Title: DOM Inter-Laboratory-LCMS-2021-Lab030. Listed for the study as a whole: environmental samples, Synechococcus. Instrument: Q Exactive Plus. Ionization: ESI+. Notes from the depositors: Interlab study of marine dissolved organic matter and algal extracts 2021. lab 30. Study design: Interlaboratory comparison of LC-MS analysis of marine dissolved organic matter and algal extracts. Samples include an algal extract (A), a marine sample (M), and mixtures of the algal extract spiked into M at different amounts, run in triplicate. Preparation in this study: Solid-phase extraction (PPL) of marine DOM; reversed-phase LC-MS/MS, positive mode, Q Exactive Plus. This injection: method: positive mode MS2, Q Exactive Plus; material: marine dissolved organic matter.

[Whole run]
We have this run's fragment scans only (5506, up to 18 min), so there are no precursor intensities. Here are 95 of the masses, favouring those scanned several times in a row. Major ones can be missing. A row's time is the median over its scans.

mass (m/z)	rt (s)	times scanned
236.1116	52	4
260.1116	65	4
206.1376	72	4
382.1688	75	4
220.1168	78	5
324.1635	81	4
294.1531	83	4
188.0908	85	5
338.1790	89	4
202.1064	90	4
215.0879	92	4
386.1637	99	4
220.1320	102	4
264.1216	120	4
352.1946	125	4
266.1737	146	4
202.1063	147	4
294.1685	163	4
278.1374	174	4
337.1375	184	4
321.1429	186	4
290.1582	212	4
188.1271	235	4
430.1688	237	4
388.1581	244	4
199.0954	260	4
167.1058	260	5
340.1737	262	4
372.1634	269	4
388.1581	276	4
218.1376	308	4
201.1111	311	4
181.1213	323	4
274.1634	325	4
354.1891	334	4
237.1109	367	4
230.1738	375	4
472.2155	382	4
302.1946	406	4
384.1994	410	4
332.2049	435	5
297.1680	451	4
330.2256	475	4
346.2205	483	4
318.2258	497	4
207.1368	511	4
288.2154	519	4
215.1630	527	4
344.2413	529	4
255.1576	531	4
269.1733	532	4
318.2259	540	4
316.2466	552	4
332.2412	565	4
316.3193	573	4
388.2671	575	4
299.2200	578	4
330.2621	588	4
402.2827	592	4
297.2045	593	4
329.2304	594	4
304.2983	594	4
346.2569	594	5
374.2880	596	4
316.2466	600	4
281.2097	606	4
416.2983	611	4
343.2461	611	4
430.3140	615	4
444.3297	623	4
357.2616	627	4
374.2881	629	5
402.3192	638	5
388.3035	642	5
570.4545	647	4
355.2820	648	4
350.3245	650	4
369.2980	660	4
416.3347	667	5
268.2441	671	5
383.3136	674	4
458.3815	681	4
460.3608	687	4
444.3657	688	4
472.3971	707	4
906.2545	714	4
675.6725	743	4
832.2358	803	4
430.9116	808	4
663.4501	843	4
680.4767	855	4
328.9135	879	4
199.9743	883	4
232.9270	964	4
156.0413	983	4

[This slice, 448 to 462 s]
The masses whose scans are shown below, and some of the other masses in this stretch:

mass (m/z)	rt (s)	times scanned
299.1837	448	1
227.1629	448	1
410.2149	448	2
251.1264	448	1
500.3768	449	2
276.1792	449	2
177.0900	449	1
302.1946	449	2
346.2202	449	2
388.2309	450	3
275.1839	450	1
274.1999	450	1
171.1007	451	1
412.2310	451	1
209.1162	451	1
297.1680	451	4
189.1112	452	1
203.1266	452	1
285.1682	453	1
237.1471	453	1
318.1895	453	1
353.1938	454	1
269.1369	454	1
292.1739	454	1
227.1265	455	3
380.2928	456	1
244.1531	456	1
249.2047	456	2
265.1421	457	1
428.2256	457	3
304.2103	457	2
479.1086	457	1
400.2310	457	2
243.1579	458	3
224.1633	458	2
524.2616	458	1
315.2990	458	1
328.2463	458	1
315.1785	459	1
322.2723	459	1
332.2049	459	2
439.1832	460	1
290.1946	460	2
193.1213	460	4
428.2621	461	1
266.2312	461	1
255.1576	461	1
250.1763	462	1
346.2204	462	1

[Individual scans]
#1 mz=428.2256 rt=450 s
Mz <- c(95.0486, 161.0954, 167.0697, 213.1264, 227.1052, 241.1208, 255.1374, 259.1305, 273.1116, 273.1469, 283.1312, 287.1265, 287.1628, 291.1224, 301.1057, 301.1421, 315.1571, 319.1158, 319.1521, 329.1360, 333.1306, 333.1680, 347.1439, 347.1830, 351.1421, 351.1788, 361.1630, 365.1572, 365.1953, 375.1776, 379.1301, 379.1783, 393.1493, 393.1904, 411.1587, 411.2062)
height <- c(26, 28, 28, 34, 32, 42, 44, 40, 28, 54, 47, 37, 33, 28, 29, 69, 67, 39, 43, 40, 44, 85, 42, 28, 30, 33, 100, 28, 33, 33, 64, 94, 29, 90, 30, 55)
C21H34NO8+; most likely C21H30O8 as [M+NH4]+. No structure assigned.
Peaks: 375.1776 = C21H27O6+ (loss of 2 H2O + NH3); 365.1572 = C19H25O7+; 361.1630 = C20H25O6+; 351.1788 = C19H27O6+ (loss of C2H7NO2); 351.1421 = C18H23O7+; 347.1830 = C20H27O5+; 333.1680 = C19H25O5+; 333.1306 = C18H21O6+; 329.1360 = C19H21O5+; 319.1521 = C18H23O5+; 315.1571 = C19H23O4+; 301.1421 = C18H21O4+; 287.1628 = C18H23O3+; 283.1312 = C18H19O3+; 227.1052 = C15H15O2+; 213.1264 = C15H17O+; 167.0697 = C9H11O3+; 161.0954 = C11H13O+; 95.0486 = C6H7O+

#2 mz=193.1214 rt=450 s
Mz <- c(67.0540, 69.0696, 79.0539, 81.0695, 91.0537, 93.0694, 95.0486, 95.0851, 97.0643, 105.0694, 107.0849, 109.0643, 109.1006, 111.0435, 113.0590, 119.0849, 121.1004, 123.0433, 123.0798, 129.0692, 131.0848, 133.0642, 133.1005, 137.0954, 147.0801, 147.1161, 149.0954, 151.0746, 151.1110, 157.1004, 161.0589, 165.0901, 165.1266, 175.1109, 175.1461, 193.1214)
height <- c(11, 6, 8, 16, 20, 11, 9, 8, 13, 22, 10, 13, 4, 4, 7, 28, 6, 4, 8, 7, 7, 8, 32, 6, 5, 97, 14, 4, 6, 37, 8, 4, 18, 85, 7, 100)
The ion is C12H17O2+.
Peaks: 193.1214 = C12H17O2+ precursor; 175.1109 = C12H15O+ (loss of H2O); 165.1266 = C11H17O+ (loss of CO); 165.0901 = C10H13O2+ (loss of C2H4); 157.1004 = C12H13+ (loss of 2 H2O); 151.1110 = C10H15O+ (loss of C2H2O); 151.0746 = C9H11O2+ (loss of C3H6); 149.0954 = C10H13O+ (loss of C2H4O); 147.1161 = C11H15+ (loss of CH2O2); 147.0801 = C10H11O+ (loss of C2H6O); 137.0954 = C9H13O+ (loss of C3H4O); 133.1005 = C10H13+ (loss of C2H4O2); 133.0642 = C9H9O+ (loss of C3H8O); 131.0848 = C10H11+ (loss of C2H6O2); 129.0692 = C10H9+; 123.0798 = C8H11O+ (loss of C4H6O); 123.0433 = C7H7O2+ (loss of C5H10); 121.1004 = C9H13+ (loss of C3H4O2); 119.0849 = C9H11+ (loss of C3H6O2); 113.0590 = C6H9O2+ (loss of C6H8); 111.0435 = C6H7O2+ (loss of C6H10); 109.1006 = C8H13+ (loss of C4H4O2); 109.0643 = C7H9O+ (loss of C5H8O); 107.0849 = C8H11+ (loss of C4H6O2); 105.0694 = C8H9+ (loss of C4H8O2); 97.0643 = C6H9O+ (loss of C6H8O); 95.0851 = C7H11+ (loss of C5H6O2); 95.0486 = C6H7O+ (loss of C6H10O); 93.0694 = C7H9+; 91.0537 = C7H7+; 81.0695 = C6H9+; 79.0539 = C6H7+; 69.0696 = C5H9+; 67.0540 = C5H7+

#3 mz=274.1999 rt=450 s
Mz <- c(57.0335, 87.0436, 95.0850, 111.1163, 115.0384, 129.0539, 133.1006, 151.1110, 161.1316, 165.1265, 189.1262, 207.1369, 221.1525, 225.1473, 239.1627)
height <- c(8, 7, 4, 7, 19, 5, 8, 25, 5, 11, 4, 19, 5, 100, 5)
The ion is C14H28NO4+.
Peaks: 239.1627 = C14H23O3+ (loss of H2O + NH3); 225.1473 = C13H21O3+; 221.1525 = C14H21O2+ (loss of 2 H2O + NH3); 207.1369 = C13H19O2+; 189.1262 = C13H17O+; 165.1265 = C11H17O+; 161.1316 = C12H17+; 133.1006 = C10H13+; 129.0539 = C6H9O3+; 115.0384 = C5H7O3+; 111.1163 = C8H15+; 95.0850 = C7H11+; 87.0436 = C4H7O2+; 57.0335 = C3H5O+

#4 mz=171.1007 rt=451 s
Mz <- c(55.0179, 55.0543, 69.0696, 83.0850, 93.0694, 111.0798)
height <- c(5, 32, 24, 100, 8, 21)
The ion is C9H15O3+.
Peaks: 111.0798 = C7H11O+ (loss of C2H4O2); 93.0694 = C7H9+ (loss of C2H6O3); 83.0850 = C6H11+ (loss of C3H4O3); 69.0696 = C5H9+; 55.0543 = C4H7+; 55.0179 = C3H3O+

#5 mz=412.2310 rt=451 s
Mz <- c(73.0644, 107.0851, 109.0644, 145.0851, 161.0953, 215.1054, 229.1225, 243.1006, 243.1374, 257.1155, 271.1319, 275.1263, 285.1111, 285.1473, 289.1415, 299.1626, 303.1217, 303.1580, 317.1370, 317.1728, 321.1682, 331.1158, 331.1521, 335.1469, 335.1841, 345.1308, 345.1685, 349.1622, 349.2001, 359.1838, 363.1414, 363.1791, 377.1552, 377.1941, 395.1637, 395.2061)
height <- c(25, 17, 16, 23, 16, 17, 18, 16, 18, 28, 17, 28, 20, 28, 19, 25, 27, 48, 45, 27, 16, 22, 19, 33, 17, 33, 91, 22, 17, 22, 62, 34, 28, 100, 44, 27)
C21H34NO7+; most likely C21H30O7 as [M+NH4]+. No structure assigned.
Peaks: 377.1941 = C21H29O6+ (loss of H2O + NH3); 363.1791 = C20H27O6+; 359.1838 = C21H27O5+ (loss of 2 H2O + NH3); 349.1622 = C19H25O6+; 345.1685 = C20H25O5+; 335.1841 = C19H27O5+ (loss of C2H7NO2); 335.1469 = C18H23O6+; 331.1521 = C19H23O5+; 321.1682 = C18H25O5+ (loss of C3H9NO2); 317.1728 = C19H25O4+; 317.1370 = C18H21O5+; 303.1580 = C18H23O4+; 299.1626 = C19H23O3+; 285.1473 = C18H21O3+; 215.1054 = C14H15O2+; 161.0953 = C11H13O+; 145.0851 = C7H13O3+; 109.0644 = C7H9O+; 107.0851 = C8H11+; 73.0644 = C4H9O+

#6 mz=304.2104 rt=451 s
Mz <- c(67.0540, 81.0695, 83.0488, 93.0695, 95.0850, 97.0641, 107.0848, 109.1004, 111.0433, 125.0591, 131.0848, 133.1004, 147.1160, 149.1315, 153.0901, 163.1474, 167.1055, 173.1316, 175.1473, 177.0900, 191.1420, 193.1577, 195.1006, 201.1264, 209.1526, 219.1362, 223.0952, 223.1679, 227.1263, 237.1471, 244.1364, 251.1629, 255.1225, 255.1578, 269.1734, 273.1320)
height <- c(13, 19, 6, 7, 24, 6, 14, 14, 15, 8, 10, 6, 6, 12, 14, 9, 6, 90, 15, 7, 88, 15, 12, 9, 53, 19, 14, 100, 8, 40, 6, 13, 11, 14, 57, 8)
The ion is C15H30NO5+.
Peaks: 269.1734 = C15H25O4+ (loss of H2O + NH3); 255.1578 = C14H23O4+; 251.1629 = C15H23O3+ (loss of 2 H2O + NH3); 237.1471 = C14H21O3+; 227.1263 = C12H19O4+; 223.1679 = C14H23O2+; 219.1362 = C14H19O2+; 209.1526 = C13H21O2+; 201.1264 = C14H17O+; 193.1577 = C13H21O+; 191.1420 = C13H19O+; 175.1473 = C13H19+; 173.1316 = C13H17+; 167.1055 = C10H15O2+; 163.1474 = C12H19+; 153.0901 = C9H13O2+; 149.1315 = C11H17+; 147.1160 = C11H15+; 133.1004 = C10H13+; 131.0848 = C10H11+; 125.0591 = C7H9O2+; 111.0433 = C6H7O2+; 109.1004 = C8H13+; 107.0848 = C8H11+; 97.0641 = C6H9O+; 95.0850 = C7H11+; 93.0695 = C7H9+; 83.0488 = C5H7O+; 81.0695 = C6H9+; 67.0540 = C5H7+

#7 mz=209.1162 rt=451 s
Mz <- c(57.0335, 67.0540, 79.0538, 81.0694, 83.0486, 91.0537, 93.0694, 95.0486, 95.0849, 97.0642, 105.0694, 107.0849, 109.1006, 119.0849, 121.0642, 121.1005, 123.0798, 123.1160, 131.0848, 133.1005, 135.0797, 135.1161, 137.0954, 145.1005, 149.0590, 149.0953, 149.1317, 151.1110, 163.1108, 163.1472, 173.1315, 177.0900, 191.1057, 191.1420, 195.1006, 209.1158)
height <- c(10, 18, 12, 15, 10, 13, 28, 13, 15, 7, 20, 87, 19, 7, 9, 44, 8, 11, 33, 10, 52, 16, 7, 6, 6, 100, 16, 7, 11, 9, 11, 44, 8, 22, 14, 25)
The ion is C12H17O3+.
Peaks: 209.1158 = C12H17O3+ precursor; 195.1006 = C11H15O3+ (loss of CH2); 191.1057 = C12H15O2+ (loss of H2O); 177.0900 = C11H13O2+ (loss of CH4O); 163.1108 = C11H15O+ (loss of CH2O2); 151.1110 = C10H15O+ (loss of C2H2O2); 149.0953 = C10H13O+ (loss of C2H4O2); 149.0590 = C9H9O2+ (loss of C3H8O); 145.1005 = C11H13+ (loss of CH2O2 + H2O); 137.0954 = C9H13O+ (loss of C3H4O2); 135.1161 = C10H15+ (loss of C2H2O3); 135.0797 = C9H11O+ (loss of C3H6O2); 133.1005 = C10H13+ (loss of C2H4O3); 131.0848 = C10H11+ (loss of C2H6O3); 123.1160 = C9H15+ (loss of C3H2O3); 123.0798 = C8H11O+ (loss of C4H6O2); 121.1005 = C9H13+ (loss of C3H4O3); 121.0642 = C8H9O+ (loss of C4H8O2); 119.0849 = C9H11+ (loss of C3H6O3); 109.1006 = C8H13+; 107.0849 = C8H11+; 105.0694 = C8H9+; 97.0642 = C6H9O+; 95.0849 = C7H11+; 95.0486 = C6H7O+; 93.0694 = C7H9+; 91.0537 = C7H7+; 83.0486 = C5H7O+; 81.0694 = C6H9+; 79.0538 = C6H7+; 67.0540 = C5H7+; 57.0335 = C3H5O+

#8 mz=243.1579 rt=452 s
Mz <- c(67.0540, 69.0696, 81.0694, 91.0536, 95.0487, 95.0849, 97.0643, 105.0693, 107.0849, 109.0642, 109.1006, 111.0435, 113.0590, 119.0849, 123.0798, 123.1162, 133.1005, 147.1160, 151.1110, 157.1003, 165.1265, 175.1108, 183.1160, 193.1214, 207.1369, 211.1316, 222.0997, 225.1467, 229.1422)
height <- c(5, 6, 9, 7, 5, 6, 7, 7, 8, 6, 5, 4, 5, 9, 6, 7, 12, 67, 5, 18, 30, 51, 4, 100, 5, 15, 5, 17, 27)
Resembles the [M+H]+ spectrum of Methyl jasmonate (CCC=CCC1C(=O)CCC1CC(=O)OC, m/z 225.1485); the precursor differs by +H2O. Ion formula C13H23O4+. The scaffold is a hypothesis.
Peaks: 225.1467 = C13H21O3+ (loss of H2O); 211.1316 = C12H19O3+ (loss of CH4O); 207.1369 = C13H19O2+ (loss of 2 H2O); 193.1214 = C12H17O2+; 175.1108 = C12H15O+; 165.1265 = C11H17O+ (loss of C2H6O3); 151.1110 = C10H15O+ (loss of C3H8O3); 147.1160 = C11H15+; 133.1005 = C10H13+; 123.1162 = C9H15+; 123.0798 = C8H11O+; 119.0849 = C9H11+; 113.0590 = C6H9O2+; 109.1006 = C8H13+; 109.0642 = C7H9O+; 107.0849 = C8H11+; 105.0693 = C8H9+; 97.0643 = C6H9O+; 95.0849 = C7H11+; 95.0487 = C6H7O+; 91.0536 = C7H7+; 81.0694 = C6H9+; 69.0696 = C5H9+; 67.0540 = C5H7+

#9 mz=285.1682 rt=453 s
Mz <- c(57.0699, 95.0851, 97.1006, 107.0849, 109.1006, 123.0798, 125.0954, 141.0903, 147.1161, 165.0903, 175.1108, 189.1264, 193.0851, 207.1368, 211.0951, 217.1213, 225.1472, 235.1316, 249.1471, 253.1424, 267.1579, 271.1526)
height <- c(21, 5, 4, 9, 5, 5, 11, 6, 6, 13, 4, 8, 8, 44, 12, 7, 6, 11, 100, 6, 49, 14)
The ion is C15H25O5+.
Peaks: 271.1526 = C14H23O5+ (loss of CH2); 267.1579 = C15H23O4+ (loss of H2O); 253.1424 = C14H21O4+ (loss of CH4O); 249.1471 = C15H21O3+ (loss of 2 H2O); 235.1316 = C14H19O3+; 225.1472 = C13H21O3+ (loss of C2H4O2); 217.1213 = C14H17O2+; 211.0951 = C11H15O4+ (loss of C4H10O); 207.1368 = C13H19O2+ (loss of C2H6O3); 189.1264 = C13H17O+; 175.1108 = C12H15O+; 165.0903 = C10H13O2+; 147.1161 = C11H15+; 141.0903 = C8H13O2+; 125.0954 = C8H13O+; 123.0798 = C8H11O+; 109.1006 = C8H13+; 107.0849 = C8H11+; 97.1006 = C7H13+; 95.0851 = C7H11+; 57.0699 = C4H9+

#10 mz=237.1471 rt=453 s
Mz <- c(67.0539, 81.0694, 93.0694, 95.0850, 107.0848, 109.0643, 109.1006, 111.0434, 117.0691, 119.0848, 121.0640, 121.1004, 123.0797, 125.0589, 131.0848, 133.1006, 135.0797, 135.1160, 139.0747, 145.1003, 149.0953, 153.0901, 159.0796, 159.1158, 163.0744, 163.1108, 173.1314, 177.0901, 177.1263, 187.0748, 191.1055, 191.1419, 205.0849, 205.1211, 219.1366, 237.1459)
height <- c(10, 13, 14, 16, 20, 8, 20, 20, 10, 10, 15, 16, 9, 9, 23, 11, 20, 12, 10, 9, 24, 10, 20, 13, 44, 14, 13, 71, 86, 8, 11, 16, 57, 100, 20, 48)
The ion is C14H21O3+.
Peaks: 237.1459 = C14H21O3+ precursor; 219.1366 = C14H19O2+ (loss of H2O); 205.1211 = C13H17O2+ (loss of CH4O); 191.1419 = C13H19O+ (loss of CH2O2); 191.1055 = C12H15O2+ (loss of C2H6O); 177.1263 = C12H17O+ (loss of C2H4O2); 177.0901 = C11H13O2+ (loss of C3H8O); 173.1314 = C13H17+ (loss of CH2O2 + H2O); 163.1108 = C11H15O+ (loss of C3H6O2); 163.0744 = C10H11O2+ (loss of C4H10O); 159.1158 = C12H15+ (loss of C2H6O3); 159.0796 = C11H11O+; 153.0901 = C9H13O2+ (loss of C5H8O); 149.0953 = C10H13O+ (loss of C4H8O2); 145.1003 = C11H13+ (loss of C3H8O3); 139.0747 = C8H11O2+ (loss of C6H10O); 135.1160 = C10H15+; 135.0797 = C9H11O+; 133.1006 = C10H13+; 131.0848 = C10H11+; 125.0589 = C7H9O2+; 123.0797 = C8H11O+; 121.1004 = C9H13+; 121.0640 = C8H9O+; 119.0848 = C9H11+; 117.0691 = C9H9+; 111.0434 = C6H7O2+; 109.1006 = C8H13+; 109.0643 = C7H9O+; 107.0848 = C8H11+; 95.0850 = C7H11+; 93.0694 = C7H9+; 81.0694 = C6H9+; 67.0539 = C5H7+

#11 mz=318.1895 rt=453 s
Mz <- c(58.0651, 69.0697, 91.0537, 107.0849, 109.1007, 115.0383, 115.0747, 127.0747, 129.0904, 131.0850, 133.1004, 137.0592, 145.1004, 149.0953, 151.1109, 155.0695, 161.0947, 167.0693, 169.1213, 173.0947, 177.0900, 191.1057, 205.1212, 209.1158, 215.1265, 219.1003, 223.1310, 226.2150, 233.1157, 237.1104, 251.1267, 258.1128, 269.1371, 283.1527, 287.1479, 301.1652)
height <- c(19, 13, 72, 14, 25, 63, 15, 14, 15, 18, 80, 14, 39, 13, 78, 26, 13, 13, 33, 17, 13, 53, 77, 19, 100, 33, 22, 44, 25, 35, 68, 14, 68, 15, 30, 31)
The ion is C15H28NO6+.
Peaks: 287.1479 = C14H23O6+ (loss of CH5N); 283.1527 = C15H23O5+ (loss of H2O + NH3); 269.1371 = C14H21O5+; 251.1267 = C14H19O4+; 237.1104 = C13H17O4+; 233.1157 = C14H17O3+; 223.1310 = C13H19O3+; 219.1003 = C13H15O3+; 215.1265 = C11H19O4+; 209.1158 = C12H17O3+; 205.1212 = C13H17O2+; 191.1057 = C12H15O2+; 173.0947 = C12H13O+; 169.1213 = C10H17O2+; 167.0693 = C9H11O3+; 161.0947 = C11H13O+; 155.0695 = C8H11O3+; 151.1109 = C10H15O+; 149.0953 = C10H13O+; 145.1004 = C11H13+; 137.0592 = C8H9O2+; 133.1004 = C10H13+; 131.0850 = C10H11+; 129.0904 = C7H13O2+; 127.0747 = C7H11O2+; 115.0747 = C6H11O2+; 115.0383 = C5H7O3+; 109.1007 = C8H13+; 107.0849 = C8H11+; 91.0537 = C7H7+; 69.0697 = C5H9+

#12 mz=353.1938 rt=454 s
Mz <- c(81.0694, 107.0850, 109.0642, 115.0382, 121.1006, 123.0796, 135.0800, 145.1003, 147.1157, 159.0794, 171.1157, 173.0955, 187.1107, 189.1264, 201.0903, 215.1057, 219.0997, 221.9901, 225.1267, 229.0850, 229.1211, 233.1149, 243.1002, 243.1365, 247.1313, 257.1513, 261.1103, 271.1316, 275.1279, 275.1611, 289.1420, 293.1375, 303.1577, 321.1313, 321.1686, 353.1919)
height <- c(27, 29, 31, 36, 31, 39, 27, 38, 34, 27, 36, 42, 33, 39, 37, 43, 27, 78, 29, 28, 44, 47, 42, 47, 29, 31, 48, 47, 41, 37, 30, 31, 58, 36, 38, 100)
Best ion formula, uncertain: C19H29O6+.
Peaks: 353.1919 = C19H29O6+ precursor; 321.1686 = C18H25O5+ (loss of CH4O); 303.1577 = C18H23O4+; 293.1375 = C16H21O5+ (loss of C3H8O); 289.1420 = C17H21O4+; 271.1316 = C17H19O3+; 257.1513 = C17H21O2+; 247.1313 = C15H19O3+; 243.1365 = C16H19O2+; 225.1267 = C16H17O+; 219.0997 = C13H15O3+; 189.1264 = C13H17O+; 187.1107 = C13H15O+; 173.0955 = C12H13O+; 171.1157 = C13H15+; 159.0794 = C11H11O+; 147.1157 = C11H15+; 145.1003 = C11H13+; 135.0800 = C9H11O+; 123.0796 = C8H11O+; 121.1006 = C9H13+; 115.0382 = C5H7O3+; 109.0642 = C7H9O+; 107.0850 = C8H11+; 81.0694 = C6H9+

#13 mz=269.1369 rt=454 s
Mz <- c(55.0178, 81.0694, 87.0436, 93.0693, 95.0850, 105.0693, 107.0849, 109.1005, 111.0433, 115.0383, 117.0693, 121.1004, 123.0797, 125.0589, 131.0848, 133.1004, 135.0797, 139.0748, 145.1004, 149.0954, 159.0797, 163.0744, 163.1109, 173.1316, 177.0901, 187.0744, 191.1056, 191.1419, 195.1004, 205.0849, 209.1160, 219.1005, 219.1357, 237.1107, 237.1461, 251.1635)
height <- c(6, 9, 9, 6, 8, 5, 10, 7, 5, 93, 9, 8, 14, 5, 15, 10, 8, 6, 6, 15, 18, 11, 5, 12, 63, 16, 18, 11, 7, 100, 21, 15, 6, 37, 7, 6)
The ion is C14H21O5+.
Peaks: 237.1107 = C13H17O4+ (loss of CH4O); 219.1005 = C13H15O3+; 209.1160 = C12H17O3+ (loss of C2H4O2); 205.0849 = C12H13O3+; 195.1004 = C11H15O3+ (loss of C3H6O2); 191.1419 = C13H19O+ (loss of CH2O4); 191.1056 = C12H15O2+ (loss of C2H6O3); 187.0744 = C12H11O2+; 177.0901 = C11H13O2+ (loss of C3H8O3); 173.1316 = C13H17+ (loss of CH4O5); 163.1109 = C11H15O+; 163.0744 = C10H11O2+; 159.0797 = C11H11O+; 149.0954 = C10H13O+; 145.1004 = C11H13+; 139.0748 = C8H11O2+; 135.0797 = C9H11O+; 133.1004 = C10H13+; 131.0848 = C10H11+; 125.0589 = C7H9O2+; 123.0797 = C8H11O+; 121.1004 = C9H13+; 117.0693 = C9H9+; 115.0383 = C5H7O3+; 111.0433 = C6H7O2+; 109.1005 = C8H13+; 107.0849 = C8H11+; 105.0693 = C8H9+; 95.0850 = C7H11+; 93.0693 = C7H9+; 87.0436 = C4H7O2+; 81.0694 = C6H9+; 55.0178 = C3H3O+

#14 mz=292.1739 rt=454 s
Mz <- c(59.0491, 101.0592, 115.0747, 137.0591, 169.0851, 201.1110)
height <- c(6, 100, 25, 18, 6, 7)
C13H26NO6+; most likely C13H22O6 as [M+NH4]+. No structure assigned. A better scan would help confirm this.
Peaks: 201.1110 = C10H17O4+ (loss of C3H9NO2); 137.0591 = C8H9O2+; 115.0747 = C6H11O2+; 101.0592 = C5H9O2+; 59.0491 = C3H7O+

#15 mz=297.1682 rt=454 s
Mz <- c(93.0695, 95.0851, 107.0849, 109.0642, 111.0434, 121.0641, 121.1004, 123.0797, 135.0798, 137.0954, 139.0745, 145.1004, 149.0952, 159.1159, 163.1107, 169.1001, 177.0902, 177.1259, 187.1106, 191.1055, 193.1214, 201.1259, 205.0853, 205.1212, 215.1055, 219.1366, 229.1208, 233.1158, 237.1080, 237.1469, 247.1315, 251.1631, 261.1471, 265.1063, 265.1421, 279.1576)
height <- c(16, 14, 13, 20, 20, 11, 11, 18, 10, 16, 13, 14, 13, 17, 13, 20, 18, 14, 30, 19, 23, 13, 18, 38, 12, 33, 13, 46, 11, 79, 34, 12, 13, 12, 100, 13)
C16H25O5+; most likely C16H24O5 as [M+H]+. No structure assigned.
Peaks: 279.1576 = C16H23O4+ (loss of H2O); 265.1421 = C15H21O4+ (loss of CH4O); 261.1471 = C16H21O3+ (loss of 2 H2O); 251.1631 = C15H23O3+ (loss of CH2O2); 247.1315 = C15H19O3+; 237.1469 = C14H21O3+ (loss of C2H4O2); 233.1158 = C14H17O3+; 229.1208 = C15H17O2+; 219.1366 = C14H19O2+ (loss of C2H6O3); 215.1055 = C14H15O2+; 205.1212 = C13H17O2+ (loss of C3H8O3); 201.1259 = C14H17O+; 193.1214 = C12H17O2+; 191.1055 = C12H15O2+; 187.1106 = C13H15O+; 177.1259 = C12H17O+; 177.0902 = C11H13O2+; 169.1001 = C13H13+; 163.1107 = C11H15O+; 159.1159 = C12H15+; 149.0952 = C10H13O+; 145.1004 = C11H13+; 139.0745 = C8H11O2+; 137.0954 = C9H13O+; 135.0798 = C9H11O+; 123.0797 = C8H11O+; 121.1004 = C9H13+; 121.0641 = C8H9O+; 111.0434 = C6H7O2+; 109.0642 = C7H9O+; 107.0849 = C8H11+; 95.0851 = C7H11+; 93.0695 = C7H9+

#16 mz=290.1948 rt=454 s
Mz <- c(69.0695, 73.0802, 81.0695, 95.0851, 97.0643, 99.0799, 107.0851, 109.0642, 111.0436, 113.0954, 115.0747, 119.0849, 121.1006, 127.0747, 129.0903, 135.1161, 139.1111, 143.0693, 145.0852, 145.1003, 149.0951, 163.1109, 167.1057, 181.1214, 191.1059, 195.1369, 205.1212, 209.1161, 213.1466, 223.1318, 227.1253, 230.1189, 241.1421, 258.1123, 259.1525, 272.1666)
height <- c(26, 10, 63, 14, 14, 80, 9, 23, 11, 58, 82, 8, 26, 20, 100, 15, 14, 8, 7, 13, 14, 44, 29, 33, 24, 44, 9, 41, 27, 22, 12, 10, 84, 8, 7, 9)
C14H28NO5+; most likely C14H24O5 as [M+NH4]+. No structure assigned.
Peaks: 259.1525 = C13H23O5+ (loss of CH5N); 241.1421 = C13H21O4+; 223.1318 = C13H19O3+; 213.1466 = C12H21O3+ (loss of C2H7NO2); 209.1161 = C12H17O3+; 205.1212 = C13H17O2+; 195.1369 = C12H19O2+; 191.1059 = C12H15O2+; 181.1214 = C11H17O2+; 163.1109 = C11H15O+; 149.0951 = C10H13O+; 145.1003 = C11H13+; 145.0852 = C7H13O3+; 143.0693 = C7H11O3+; 139.1111 = C9H15O+; 135.1161 = C10H15+; 129.0903 = C7H13O2+; 127.0747 = C7H11O2+; 121.1006 = C9H13+; 119.0849 = C9H11+; 115.0747 = C6H11O2+; 113.0954 = C7H13O+; 111.0436 = C6H7O2+; 109.0642 = C7H9O+; 107.0851 = C8H11+; 99.0799 = C6H11O+; 97.0643 = C6H9O+; 95.0851 = C7H11+; 81.0695 = C6H9+; 69.0695 = C5H9+

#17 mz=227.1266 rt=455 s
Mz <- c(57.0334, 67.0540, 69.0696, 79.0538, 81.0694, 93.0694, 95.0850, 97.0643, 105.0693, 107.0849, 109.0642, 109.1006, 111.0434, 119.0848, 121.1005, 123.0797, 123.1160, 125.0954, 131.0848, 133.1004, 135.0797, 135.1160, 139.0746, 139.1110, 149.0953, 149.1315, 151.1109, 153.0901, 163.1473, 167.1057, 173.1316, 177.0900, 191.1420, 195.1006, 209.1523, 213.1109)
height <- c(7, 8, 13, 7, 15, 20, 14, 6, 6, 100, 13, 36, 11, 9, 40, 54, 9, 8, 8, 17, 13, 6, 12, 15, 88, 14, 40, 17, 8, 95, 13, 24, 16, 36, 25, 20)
The ion is C12H19O4+.
Peaks: 213.1109 = C11H17O4+ (loss of CH2); 195.1006 = C11H15O3+ (loss of CH4O); 177.0900 = C11H13O2+; 167.1057 = C10H15O2+ (loss of C2H4O2); 153.0901 = C9H13O2+ (loss of C3H6O2); 151.1109 = C10H15O+ (loss of C2H4O3); 149.1315 = C11H17+ (loss of CH2O4); 149.0953 = C10H13O+ (loss of C2H6O3); 139.1110 = C9H15O+ (loss of C3H4O3); 139.0746 = C8H11O2+ (loss of C4H8O2); 135.1160 = C10H15+ (loss of C2H4O4); 135.0797 = C9H11O+ (loss of C3H8O3); 133.1004 = C10H13+ (loss of C2H6O4); 131.0848 = C10H11+; 125.0954 = C8H13O+; 123.1160 = C9H15+; 123.0797 = C8H11O+; 121.1005 = C9H13+; 119.0848 = C9H11+; 111.0434 = C6H7O2+; 109.1006 = C8H13+; 109.0642 = C7H9O+; 107.0849 = C8H11+; 105.0693 = C8H9+; 97.0643 = C6H9O+; 95.0850 = C7H11+; 93.0694 = C7H9+; 81.0694 = C6H9+; 79.0538 = C6H7+; 69.0696 = C5H9+; 67.0540 = C5H7+; 57.0334 = C3H5O+

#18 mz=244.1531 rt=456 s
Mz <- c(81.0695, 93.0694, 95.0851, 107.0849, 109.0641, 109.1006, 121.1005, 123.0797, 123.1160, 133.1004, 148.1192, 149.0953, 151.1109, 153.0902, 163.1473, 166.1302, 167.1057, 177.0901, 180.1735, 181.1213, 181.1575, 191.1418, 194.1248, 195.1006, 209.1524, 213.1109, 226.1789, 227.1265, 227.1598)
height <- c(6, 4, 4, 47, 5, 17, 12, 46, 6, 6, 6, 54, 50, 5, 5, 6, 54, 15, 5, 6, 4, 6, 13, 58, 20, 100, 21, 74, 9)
The ion is C12H22NO4+.
Peaks: 227.1265 = C12H19O4+ (loss of NH3); 213.1109 = C11H17O4+ (loss of CH5N); 195.1006 = C11H15O3+; 181.1213 = C11H17O2+ (loss of CH5NO2); 177.0901 = C11H13O2+; 167.1057 = C10H15O2+ (loss of C2H7NO2); 153.0902 = C9H13O2+ (loss of C3H9NO2); 151.1109 = C10H15O+ (loss of C2H7NO3); 149.0953 = C10H13O+; 133.1004 = C10H13+; 123.1160 = C9H15+; 123.0797 = C8H11O+; 121.1005 = C9H13+; 109.1006 = C8H13+; 109.0641 = C7H9O+; 107.0849 = C8H11+; 95.0851 = C7H11+; 93.0694 = C7H9+; 81.0695 = C6H9+

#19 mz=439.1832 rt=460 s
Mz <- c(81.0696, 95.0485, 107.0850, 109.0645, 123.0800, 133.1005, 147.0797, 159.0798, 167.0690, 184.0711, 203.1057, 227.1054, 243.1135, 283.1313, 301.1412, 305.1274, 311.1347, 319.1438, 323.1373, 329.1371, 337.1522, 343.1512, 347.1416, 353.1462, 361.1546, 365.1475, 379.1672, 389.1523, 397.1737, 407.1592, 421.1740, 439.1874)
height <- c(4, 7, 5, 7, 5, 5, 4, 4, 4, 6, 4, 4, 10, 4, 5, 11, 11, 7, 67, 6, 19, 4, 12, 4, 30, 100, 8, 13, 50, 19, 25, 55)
Neutral losses: C2H2O to 397.1737. By mass alone: 123.0800 C8H11O+, 109.0645 C7H9O+, 95.0485 C6H7O+.

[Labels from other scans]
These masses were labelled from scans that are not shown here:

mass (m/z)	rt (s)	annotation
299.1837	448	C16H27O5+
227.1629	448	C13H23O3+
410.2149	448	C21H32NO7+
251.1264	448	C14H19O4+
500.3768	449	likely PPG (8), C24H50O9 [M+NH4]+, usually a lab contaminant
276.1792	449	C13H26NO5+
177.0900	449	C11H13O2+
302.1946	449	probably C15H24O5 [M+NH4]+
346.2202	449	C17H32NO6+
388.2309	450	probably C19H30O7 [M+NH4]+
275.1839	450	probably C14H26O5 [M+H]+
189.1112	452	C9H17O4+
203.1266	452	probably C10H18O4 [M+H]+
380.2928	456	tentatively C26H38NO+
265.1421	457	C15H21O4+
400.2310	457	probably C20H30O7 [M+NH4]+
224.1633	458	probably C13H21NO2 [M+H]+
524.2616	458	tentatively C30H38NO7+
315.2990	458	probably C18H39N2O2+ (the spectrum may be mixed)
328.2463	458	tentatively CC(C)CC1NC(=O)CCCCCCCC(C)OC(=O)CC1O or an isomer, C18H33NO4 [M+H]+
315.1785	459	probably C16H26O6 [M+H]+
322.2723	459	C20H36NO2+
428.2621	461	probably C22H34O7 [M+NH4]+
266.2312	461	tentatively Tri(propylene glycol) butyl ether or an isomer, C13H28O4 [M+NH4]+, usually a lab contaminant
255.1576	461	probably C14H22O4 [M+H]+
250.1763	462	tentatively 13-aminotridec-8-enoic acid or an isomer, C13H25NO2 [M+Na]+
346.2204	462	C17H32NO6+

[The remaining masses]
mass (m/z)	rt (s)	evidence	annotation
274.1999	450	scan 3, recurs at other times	C14H28NO4+ (perhaps background, or a peak's tail)
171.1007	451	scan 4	C9H15O3+
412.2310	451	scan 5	probably C21H30O7 [M+NH4]+
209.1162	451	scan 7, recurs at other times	C12H17O3+ (perhaps background, or a peak's tail)
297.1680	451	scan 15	probably C16H24O5 [M+H]+
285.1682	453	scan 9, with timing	probably [M+H]+ of the molecule that gives 302.1946 (C15H24O5)
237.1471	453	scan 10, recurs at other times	C14H21O3+ (perhaps background, or a peak's tail)
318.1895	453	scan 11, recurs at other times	C15H28NO6+ (perhaps background, or a peak's tail)
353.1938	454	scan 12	tentatively C19H29O6+
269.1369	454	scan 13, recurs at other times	C14H21O5+ (perhaps background, or a peak's tail)
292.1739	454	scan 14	probably C13H22O6 [M+NH4]+
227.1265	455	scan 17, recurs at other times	C12H19O4+ (perhaps background, or a peak's tail)
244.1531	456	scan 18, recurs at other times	C12H22NO4+ (perhaps background, or a peak's tail)
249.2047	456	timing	probably [M+H]+ of the molecule that gives 266.2312 (tentatively Tri(propylene glycol) butyl ether or an isomer), usually a lab contaminant
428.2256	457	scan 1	probably C21H30O8 [M+NH4]+
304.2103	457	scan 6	C15H30NO5+
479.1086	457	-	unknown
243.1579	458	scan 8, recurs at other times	C13H23O4+ (perhaps background, or a peak's tail)
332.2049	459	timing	probably [M+NH4]+ of the molecule that gives 315.1785 (C16H26O6)
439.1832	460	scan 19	unknown
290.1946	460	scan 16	probably C14H24O5 [M+NH4]+
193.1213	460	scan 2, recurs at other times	C12H17O2+ (perhaps background, or a peak's tail)

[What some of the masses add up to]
- At 449 s, 2 masses probably come from one molecule, C15H24O5: 302.1946 [M+NH4]+ and 285.1682 [M+H]+.
- At 459 s, 2 masses probably come from one molecule, C16H26O6: 315.1785 [M+H]+ and 332.2049 [M+NH4]+.
- At 461 s, 2 masses probably come from one molecule, tentatively Tri(propylene glycol) butyl ether or an isomer (C13H28O4), usually a lab contaminant: 266.2312 [M+NH4]+ and 249.2047 [M+H]+.